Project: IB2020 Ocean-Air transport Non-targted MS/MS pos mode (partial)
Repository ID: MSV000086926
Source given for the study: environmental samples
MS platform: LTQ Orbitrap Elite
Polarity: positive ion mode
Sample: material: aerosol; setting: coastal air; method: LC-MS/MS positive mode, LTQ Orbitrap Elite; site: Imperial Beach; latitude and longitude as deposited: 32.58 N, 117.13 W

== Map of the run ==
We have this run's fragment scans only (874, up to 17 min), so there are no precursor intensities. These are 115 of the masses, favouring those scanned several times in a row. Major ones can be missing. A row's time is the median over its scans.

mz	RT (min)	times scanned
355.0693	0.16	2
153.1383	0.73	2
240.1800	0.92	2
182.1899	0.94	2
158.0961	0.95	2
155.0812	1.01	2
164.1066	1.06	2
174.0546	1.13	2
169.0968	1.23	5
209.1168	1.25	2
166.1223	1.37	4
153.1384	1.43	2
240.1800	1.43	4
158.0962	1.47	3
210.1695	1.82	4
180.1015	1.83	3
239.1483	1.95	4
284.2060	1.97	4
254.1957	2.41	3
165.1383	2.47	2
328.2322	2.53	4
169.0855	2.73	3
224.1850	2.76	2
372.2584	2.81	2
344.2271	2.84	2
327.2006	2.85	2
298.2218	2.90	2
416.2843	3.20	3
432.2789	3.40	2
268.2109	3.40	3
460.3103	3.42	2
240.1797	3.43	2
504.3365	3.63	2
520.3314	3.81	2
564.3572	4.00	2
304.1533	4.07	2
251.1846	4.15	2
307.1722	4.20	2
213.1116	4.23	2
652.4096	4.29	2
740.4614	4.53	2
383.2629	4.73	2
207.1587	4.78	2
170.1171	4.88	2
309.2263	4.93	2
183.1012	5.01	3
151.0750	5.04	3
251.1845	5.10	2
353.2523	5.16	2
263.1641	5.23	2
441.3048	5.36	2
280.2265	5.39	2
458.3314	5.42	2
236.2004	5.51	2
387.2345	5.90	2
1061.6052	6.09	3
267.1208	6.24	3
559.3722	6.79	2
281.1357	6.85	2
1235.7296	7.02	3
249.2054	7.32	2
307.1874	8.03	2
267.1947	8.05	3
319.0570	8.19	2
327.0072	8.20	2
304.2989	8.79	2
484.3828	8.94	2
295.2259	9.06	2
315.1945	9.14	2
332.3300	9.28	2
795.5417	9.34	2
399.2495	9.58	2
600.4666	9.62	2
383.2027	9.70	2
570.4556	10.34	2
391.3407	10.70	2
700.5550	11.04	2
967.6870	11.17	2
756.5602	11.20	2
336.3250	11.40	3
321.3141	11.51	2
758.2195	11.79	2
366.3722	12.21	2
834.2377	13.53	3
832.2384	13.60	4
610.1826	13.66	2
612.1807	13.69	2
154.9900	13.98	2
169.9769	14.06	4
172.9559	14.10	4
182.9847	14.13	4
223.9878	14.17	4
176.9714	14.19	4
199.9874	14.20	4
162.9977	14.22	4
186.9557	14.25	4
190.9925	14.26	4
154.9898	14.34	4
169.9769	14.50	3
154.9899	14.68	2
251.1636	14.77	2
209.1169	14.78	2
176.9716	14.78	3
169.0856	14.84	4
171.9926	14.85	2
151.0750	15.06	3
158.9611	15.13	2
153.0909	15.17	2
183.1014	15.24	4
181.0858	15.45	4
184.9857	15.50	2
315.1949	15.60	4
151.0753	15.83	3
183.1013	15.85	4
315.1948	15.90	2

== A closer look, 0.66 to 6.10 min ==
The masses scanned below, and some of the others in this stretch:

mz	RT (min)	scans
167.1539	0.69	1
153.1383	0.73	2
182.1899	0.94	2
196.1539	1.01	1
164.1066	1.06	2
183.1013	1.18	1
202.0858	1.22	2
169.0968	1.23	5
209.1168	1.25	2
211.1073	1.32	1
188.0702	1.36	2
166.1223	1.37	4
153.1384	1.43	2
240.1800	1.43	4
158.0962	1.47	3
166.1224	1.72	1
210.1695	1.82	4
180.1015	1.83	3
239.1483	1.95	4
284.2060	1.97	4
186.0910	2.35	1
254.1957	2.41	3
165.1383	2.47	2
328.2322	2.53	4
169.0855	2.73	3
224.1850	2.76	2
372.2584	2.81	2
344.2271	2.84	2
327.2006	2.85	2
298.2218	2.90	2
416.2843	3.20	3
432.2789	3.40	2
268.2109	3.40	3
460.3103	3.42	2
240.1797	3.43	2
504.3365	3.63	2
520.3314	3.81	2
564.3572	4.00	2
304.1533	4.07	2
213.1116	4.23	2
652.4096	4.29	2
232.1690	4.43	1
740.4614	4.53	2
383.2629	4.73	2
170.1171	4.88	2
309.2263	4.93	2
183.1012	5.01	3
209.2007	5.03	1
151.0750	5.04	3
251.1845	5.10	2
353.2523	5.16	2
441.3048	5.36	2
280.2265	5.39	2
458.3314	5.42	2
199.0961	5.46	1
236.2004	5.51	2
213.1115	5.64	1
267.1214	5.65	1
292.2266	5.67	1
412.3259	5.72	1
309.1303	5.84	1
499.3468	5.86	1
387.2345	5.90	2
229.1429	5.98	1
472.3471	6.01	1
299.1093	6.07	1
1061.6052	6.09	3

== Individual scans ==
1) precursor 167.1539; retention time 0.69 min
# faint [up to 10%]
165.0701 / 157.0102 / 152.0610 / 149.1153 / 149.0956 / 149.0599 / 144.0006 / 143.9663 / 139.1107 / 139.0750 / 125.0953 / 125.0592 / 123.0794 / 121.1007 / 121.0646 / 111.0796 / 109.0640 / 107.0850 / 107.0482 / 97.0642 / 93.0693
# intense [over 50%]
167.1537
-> Composition C10H19N2+; not identified further. This ion alone may not settle the call.

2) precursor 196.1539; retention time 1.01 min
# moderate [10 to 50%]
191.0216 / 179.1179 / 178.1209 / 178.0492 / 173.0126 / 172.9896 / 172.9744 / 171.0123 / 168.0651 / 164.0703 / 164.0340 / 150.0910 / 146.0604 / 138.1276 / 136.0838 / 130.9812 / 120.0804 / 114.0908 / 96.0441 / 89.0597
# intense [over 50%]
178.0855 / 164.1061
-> Best ion formula, uncertain: C8H22NO4+. This spectrum alone may not be enough to confirm it.

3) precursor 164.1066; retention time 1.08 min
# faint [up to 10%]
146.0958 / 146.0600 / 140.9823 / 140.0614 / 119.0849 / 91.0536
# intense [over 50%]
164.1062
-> C10H14NO+; most likely C10H13NO as [M+H]+. No structure assigned.
Annotated peaks: 91.0536: C7H7+ | 119.0849: C9H11+ | 146.0958: C10H12N+ | 164.1062: precursor

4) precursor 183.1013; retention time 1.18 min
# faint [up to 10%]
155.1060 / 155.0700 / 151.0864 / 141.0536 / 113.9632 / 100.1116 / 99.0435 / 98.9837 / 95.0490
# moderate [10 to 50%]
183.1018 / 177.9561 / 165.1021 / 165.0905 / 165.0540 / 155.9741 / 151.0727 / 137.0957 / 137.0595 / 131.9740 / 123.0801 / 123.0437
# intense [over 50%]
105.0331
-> C10H15O3+; most likely C10H14O3 as [M+H]+. No structure assigned.
Annotated peaks: 95.0490: C6H7O+ | 99.0435: C5H7O2+ | 105.0331: C7H5O+ | 123.0437: C7H7O2+ | 123.0801: C8H11O+ | 137.0595: C8H9O2+ | 137.0957: C9H13O+ | 141.0536: C7H9O3+ | 155.0700: C8H11O3+ | 155.1060: C9H15O2+ | 165.0905: C10H13O2+ | 183.1018: precursor

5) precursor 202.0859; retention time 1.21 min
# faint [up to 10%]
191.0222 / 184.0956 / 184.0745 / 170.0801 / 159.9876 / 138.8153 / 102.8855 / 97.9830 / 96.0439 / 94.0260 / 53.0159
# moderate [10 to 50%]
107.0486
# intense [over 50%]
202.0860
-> Best ion formula, uncertain: C12H12NO2+. This spectrum alone may not be enough to confirm it.
Structure candidates for C12H11NO2 [M+H]+, most likely first: 1-[(4-hydroxyphenyl)methyl]pyrrole-2-carbaldehyde, O=Cc1cccn1Cc1ccc(O)cc1 0.08 | 4-(pyridin-3-yloxymethyl)phenol, Oc1ccc(COc2cccnc2)cc1 0.07 | none of these 0.85
Annotated peaks: 96.0439: C5H6NO+ | 107.0486: C7H7O+ | 202.0860: precursor

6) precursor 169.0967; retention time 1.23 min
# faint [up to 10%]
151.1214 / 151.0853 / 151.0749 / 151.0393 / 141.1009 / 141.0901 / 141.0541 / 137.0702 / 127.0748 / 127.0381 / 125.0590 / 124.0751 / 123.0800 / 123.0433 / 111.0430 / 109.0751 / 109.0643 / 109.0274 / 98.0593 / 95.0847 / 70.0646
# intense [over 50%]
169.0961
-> C8H13N2O2+; most likely C8H12N2O2 as [M+H]+. No structure assigned.
Structure candidates for C8H12N2O2 [M+H]+, most likely first: Cyclo(-Ala-Pro), CC1N=C(O)C2CCCN2C1=O 0.47 | none of these 0.53
Annotated peaks: 70.0646: C4H8N+ | 95.0847: C7H11+ | 98.0593: C5H8NO+ | 109.0274: C6H5O2+ | 109.0643: C7H9O+ | 109.0751: C6H9N2+ | 111.0430: C6H7O2+ | 123.0433: C7H7O2+ | 124.0751: C7H10NO+ | 125.0590: C7H9O2+ | 127.0748: C7H11O2+ | 137.0702: C7H9N2O+ | 141.1009: C7H13N2O+ | 151.0853: C8H11N2O+ | 169.0961: precursor

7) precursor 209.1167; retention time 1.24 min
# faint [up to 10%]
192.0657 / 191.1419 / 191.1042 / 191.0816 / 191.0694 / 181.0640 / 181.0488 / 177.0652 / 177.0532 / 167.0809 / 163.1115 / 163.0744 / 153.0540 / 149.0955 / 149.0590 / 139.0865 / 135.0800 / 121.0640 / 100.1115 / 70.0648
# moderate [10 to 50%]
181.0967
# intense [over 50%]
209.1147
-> Losses from the precursor: CH2O2 to 163.1115, C2H6O to 163.0744, C2H4O2 to 149.0955. Fragments with one fitting formula: 167.0809 C8H11N2O2+, 163.1115 C11H15O+, 153.0540 C8H9O3+, 149.0955 C10H13O+, 139.0865 C7H11N2O+, 135.0800 C9H11O+, 121.0640 C8H9O+, 100.1115 C6H14N+, 70.0648 C4H8N+.

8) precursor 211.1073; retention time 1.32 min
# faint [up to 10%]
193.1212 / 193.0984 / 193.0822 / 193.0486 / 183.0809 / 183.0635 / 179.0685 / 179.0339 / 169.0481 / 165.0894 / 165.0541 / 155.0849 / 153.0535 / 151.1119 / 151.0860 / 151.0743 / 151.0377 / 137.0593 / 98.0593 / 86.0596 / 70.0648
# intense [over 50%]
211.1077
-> C10H15N2O3+; most likely C10H14N2O3 as [M+H]+. No structure assigned.

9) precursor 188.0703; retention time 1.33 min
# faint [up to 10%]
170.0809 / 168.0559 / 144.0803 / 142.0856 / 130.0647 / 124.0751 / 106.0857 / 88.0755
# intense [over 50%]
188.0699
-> Best ion formula, uncertain: C11H10NO2+. May be an in-source fragment.

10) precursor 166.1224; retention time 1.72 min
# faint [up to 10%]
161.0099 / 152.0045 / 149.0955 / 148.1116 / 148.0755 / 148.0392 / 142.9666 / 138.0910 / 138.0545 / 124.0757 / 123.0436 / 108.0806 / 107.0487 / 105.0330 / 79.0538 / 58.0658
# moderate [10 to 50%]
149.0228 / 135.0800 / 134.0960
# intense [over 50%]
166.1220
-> Composition C10H16NO+; not identified further.
Annotated peaks: 58.0658: C3H8N+ | 79.0538: C6H7+ | 107.0487: C7H7O+ | 108.0806: C7H10N+ | 124.0757: C7H10NO+ | 134.0960: C9H12N+ | 135.0800: C9H11O+ | 138.0910: C8H12NO+ | 148.1116: C10H14N+ | 166.1220: precursor

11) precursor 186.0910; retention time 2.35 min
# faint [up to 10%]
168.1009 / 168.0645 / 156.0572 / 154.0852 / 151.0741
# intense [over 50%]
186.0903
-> Best ion formula, uncertain: C12H12NO+.

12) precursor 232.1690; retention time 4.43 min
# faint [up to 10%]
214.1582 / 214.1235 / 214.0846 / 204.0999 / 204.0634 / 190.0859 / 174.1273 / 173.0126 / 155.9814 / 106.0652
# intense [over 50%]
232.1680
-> Best ion formula, uncertain: C15H22NO+.
Annotated peaks: 106.0652: C7H8N+ | 174.1273: C12H16N+ | 214.1582: C15H20N+ | 232.1680: precursor

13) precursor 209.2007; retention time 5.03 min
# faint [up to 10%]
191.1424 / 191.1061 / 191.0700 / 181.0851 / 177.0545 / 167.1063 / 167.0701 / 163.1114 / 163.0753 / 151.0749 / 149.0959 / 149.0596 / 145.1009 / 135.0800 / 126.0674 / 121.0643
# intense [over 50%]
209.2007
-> Not annotated.

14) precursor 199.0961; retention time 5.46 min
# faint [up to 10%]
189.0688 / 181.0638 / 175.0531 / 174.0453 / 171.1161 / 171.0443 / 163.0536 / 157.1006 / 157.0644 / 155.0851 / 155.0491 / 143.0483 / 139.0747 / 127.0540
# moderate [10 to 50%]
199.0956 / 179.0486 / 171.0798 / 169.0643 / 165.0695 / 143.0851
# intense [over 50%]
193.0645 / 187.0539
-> Composition C10H15O4+; not identified further. A better scan would help confirm this.

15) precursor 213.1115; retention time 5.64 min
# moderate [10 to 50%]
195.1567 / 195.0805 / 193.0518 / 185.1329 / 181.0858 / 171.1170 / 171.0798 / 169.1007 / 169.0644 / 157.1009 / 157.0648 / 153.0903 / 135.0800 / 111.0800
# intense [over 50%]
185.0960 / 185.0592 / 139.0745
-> Composition C11H17O4+; not identified further. A better scan would help confirm this.

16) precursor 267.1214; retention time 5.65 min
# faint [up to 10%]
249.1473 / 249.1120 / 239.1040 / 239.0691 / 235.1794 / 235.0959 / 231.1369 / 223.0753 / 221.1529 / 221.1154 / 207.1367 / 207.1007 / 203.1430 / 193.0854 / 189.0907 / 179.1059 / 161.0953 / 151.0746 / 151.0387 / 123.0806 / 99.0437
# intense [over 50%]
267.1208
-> Losses from the precursor: CH4O to 235.0959, CH2O2 to 221.1154, C2H4O2 to 207.1007. Fragments with one fitting formula: 99.0437 C5H7O2+.

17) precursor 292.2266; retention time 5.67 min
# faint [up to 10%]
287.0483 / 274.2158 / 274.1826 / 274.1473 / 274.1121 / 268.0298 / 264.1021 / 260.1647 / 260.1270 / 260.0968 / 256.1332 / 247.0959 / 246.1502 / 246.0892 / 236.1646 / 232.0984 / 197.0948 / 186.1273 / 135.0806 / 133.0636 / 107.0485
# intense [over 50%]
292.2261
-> C18H30NO2+; most likely C18H29NO2 as [M+H]+. No structure assigned.

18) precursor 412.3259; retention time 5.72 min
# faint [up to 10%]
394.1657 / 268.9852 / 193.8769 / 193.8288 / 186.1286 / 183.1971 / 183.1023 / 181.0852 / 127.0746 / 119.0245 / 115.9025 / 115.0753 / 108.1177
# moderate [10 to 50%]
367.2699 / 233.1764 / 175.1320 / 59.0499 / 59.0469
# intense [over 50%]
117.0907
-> C20H46NO7+; most likely C20H42O7 as [M+NH4]+. No structure assigned. Class: Organooxygen compounds. A better scan would help confirm this.
Structure candidates for C20H42O7 [M+NH4]+, most likely first: CCOC(C)COC(C)COC(C)COC(C)COC(C)COC(C)CO 0.35 | CCOCC(C)OCC(C)OCC(C)OCC(C)OCC(C)OCC(C)O 0.22 | none of these 0.43
Annotated peaks: 59.0499: C3H7O+ | 115.0753: C6H11O2+ | 117.0907: C6H13O2+ | 127.0746: C7H11O2+ | 175.1320: C9H19O3+ | 181.0852: C10H13O3+

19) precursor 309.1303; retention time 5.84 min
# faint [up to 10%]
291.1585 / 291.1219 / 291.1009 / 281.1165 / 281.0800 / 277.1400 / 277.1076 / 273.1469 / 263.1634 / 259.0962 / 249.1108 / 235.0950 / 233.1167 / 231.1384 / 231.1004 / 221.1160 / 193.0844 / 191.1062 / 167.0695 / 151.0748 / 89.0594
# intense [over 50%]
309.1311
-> Best ion formula, uncertain: C14H22NaO6+. This ion alone may not settle the call.

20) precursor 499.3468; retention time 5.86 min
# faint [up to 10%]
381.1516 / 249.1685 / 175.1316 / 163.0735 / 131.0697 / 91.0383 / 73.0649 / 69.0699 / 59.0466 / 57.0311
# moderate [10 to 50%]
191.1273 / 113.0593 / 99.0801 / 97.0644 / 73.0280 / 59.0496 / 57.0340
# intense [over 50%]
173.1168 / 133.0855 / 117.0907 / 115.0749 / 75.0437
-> C24H51O10+; most likely C24H50O10 as [M+H]+. No structure assigned.
Annotated peaks: 57.0340: C3H5O+ | 59.0496: C3H7O+ | 69.0699: C5H9+ | 73.0280: C3H5O2+ | 73.0649: C4H9O+ | 75.0437: C3H7O2+ | 91.0383: C3H7O3+ | 97.0644: C6H9O+ | 99.0801: C6H11O+ | 113.0593: C6H9O2+ | 115.0749: C6H11O2+ | 117.0907: C6H13O2+ | 131.0697: C6H11O3+ | 133.0855: C6H13O3+ | 173.1168: C9H17O3+ | 175.1316: C9H19O3+ | 191.1273: C9H19O4+ | 249.1685: C12H25O5+

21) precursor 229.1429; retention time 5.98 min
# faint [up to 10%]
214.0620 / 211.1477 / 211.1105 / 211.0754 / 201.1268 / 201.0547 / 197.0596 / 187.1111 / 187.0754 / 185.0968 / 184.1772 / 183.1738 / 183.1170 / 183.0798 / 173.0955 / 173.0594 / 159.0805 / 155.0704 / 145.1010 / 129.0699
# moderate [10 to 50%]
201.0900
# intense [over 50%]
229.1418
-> Composition C12H21O4+; not identified further. A better scan would help confirm this.

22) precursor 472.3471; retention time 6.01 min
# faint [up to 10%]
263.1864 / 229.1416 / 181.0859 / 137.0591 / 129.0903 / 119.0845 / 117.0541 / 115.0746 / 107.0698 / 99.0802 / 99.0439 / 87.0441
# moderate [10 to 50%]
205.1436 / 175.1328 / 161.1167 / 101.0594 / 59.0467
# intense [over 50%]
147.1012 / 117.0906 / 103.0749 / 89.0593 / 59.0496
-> C22H50NO9+; most likely C22H46O9 as [M+NH4]+. No structure assigned. Class: Organooxygen compounds.
Annotated peaks: 59.0496: C3H7O+ | 87.0441: C4H7O2+ | 89.0593: C4H9O2+ | 99.0439: C5H7O2+ | 99.0802: C6H11O+ | 101.0594: C5H9O2+ | 103.0749: C5H11O2+ | 107.0698: C4H11O3+ | 115.0746: C6H11O2+ | 117.0541: C5H9O3+ | 117.0906: C6H13O2+ | 119.0845: C9H11+ | 129.0903: C7H13O2+ | 137.0591: C8H9O2+ | 147.1012: C7H15O3+ | 161.1167: C8H17O3+ | 175.1328: C9H19O3+ | 181.0859: C10H13O3+ | 205.1436: C10H21O4+

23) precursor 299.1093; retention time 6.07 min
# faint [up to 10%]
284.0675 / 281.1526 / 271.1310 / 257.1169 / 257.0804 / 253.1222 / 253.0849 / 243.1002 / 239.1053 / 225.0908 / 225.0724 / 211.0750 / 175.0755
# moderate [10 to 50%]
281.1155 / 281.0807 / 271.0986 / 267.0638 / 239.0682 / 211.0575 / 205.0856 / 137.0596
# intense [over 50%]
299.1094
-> Probably not a sample metabolite as such: calcium adduct ion, CaC12H23N2O2S+.

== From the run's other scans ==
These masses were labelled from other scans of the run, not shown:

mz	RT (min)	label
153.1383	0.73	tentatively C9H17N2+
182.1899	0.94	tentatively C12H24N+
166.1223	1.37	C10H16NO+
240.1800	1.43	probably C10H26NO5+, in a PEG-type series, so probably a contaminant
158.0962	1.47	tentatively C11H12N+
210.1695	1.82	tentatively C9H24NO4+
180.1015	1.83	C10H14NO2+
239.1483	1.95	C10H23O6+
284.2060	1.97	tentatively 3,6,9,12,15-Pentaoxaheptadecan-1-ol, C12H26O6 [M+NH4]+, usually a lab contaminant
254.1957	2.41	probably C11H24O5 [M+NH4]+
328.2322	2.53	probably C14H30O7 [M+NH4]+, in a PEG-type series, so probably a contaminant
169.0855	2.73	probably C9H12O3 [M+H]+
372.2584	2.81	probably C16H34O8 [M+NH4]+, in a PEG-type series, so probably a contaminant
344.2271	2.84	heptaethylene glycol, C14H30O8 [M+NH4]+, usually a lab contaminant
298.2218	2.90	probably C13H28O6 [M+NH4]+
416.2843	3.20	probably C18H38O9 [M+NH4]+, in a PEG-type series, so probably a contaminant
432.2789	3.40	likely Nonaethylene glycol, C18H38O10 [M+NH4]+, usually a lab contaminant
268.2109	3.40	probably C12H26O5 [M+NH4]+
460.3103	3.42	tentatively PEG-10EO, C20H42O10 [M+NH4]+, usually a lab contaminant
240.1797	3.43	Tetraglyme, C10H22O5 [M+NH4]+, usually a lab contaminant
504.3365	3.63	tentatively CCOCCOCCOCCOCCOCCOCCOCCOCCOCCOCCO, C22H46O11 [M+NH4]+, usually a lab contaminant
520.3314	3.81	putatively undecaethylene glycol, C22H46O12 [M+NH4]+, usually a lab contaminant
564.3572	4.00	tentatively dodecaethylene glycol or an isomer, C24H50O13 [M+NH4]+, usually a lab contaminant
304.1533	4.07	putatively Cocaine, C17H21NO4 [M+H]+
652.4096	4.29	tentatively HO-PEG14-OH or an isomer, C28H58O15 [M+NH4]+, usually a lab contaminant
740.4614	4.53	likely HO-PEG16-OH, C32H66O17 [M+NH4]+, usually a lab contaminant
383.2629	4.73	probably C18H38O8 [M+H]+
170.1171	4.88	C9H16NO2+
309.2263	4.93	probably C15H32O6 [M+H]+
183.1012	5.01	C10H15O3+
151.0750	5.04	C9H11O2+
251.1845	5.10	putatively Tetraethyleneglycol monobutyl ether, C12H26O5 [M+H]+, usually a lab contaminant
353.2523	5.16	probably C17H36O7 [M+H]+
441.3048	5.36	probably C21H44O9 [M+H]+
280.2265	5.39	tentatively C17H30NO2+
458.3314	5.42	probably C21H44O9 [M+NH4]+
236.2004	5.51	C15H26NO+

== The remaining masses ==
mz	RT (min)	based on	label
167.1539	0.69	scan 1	probably C10H19N2+
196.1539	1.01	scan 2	tentatively C8H22NO4+, in a PEG-type series, so probably a contaminant
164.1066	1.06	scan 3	probably C10H13NO [M+H]+
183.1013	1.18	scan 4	probably C10H14O3 [M+H]+
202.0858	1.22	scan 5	tentatively C12H12NO2+
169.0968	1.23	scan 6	probably C8H12N2O2 [M+H]+
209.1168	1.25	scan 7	unassigned
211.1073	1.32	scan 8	probably C10H14N2O3 [M+H]+
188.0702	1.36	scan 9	tentatively C11H10NO2+
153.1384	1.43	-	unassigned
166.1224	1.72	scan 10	C10H16NO+
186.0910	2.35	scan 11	tentatively C12H12NO+
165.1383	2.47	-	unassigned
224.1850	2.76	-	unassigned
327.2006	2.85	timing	probably [M+H]+ of the molecule that gives 344.2271 (heptaethylene glycol), usually a lab contaminant
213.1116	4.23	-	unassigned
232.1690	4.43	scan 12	tentatively C15H22NO+
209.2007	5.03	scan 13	unassigned
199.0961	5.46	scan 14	probably C10H15O4+
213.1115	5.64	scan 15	probably C11H17O4+
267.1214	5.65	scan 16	unassigned
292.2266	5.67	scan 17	probably C18H29NO2 [M+H]+
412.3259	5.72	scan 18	probably C20H42O7 [M+NH4]+
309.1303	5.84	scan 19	tentatively C14H22NaO6+
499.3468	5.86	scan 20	probably C24H50O10 [M+H]+
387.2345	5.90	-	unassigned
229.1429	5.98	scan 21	probably C12H21O4+
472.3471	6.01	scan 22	probably C22H46O9 [M+NH4]+
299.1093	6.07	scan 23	probably a calcium adduct ion
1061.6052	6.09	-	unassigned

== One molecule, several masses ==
- At 2.84 min, 2 masses probably come from one molecule, heptaethylene glycol (C14H30O8), usually a lab contaminant: 344.2271 [M+NH4]+ and 327.2006 [M+H]+.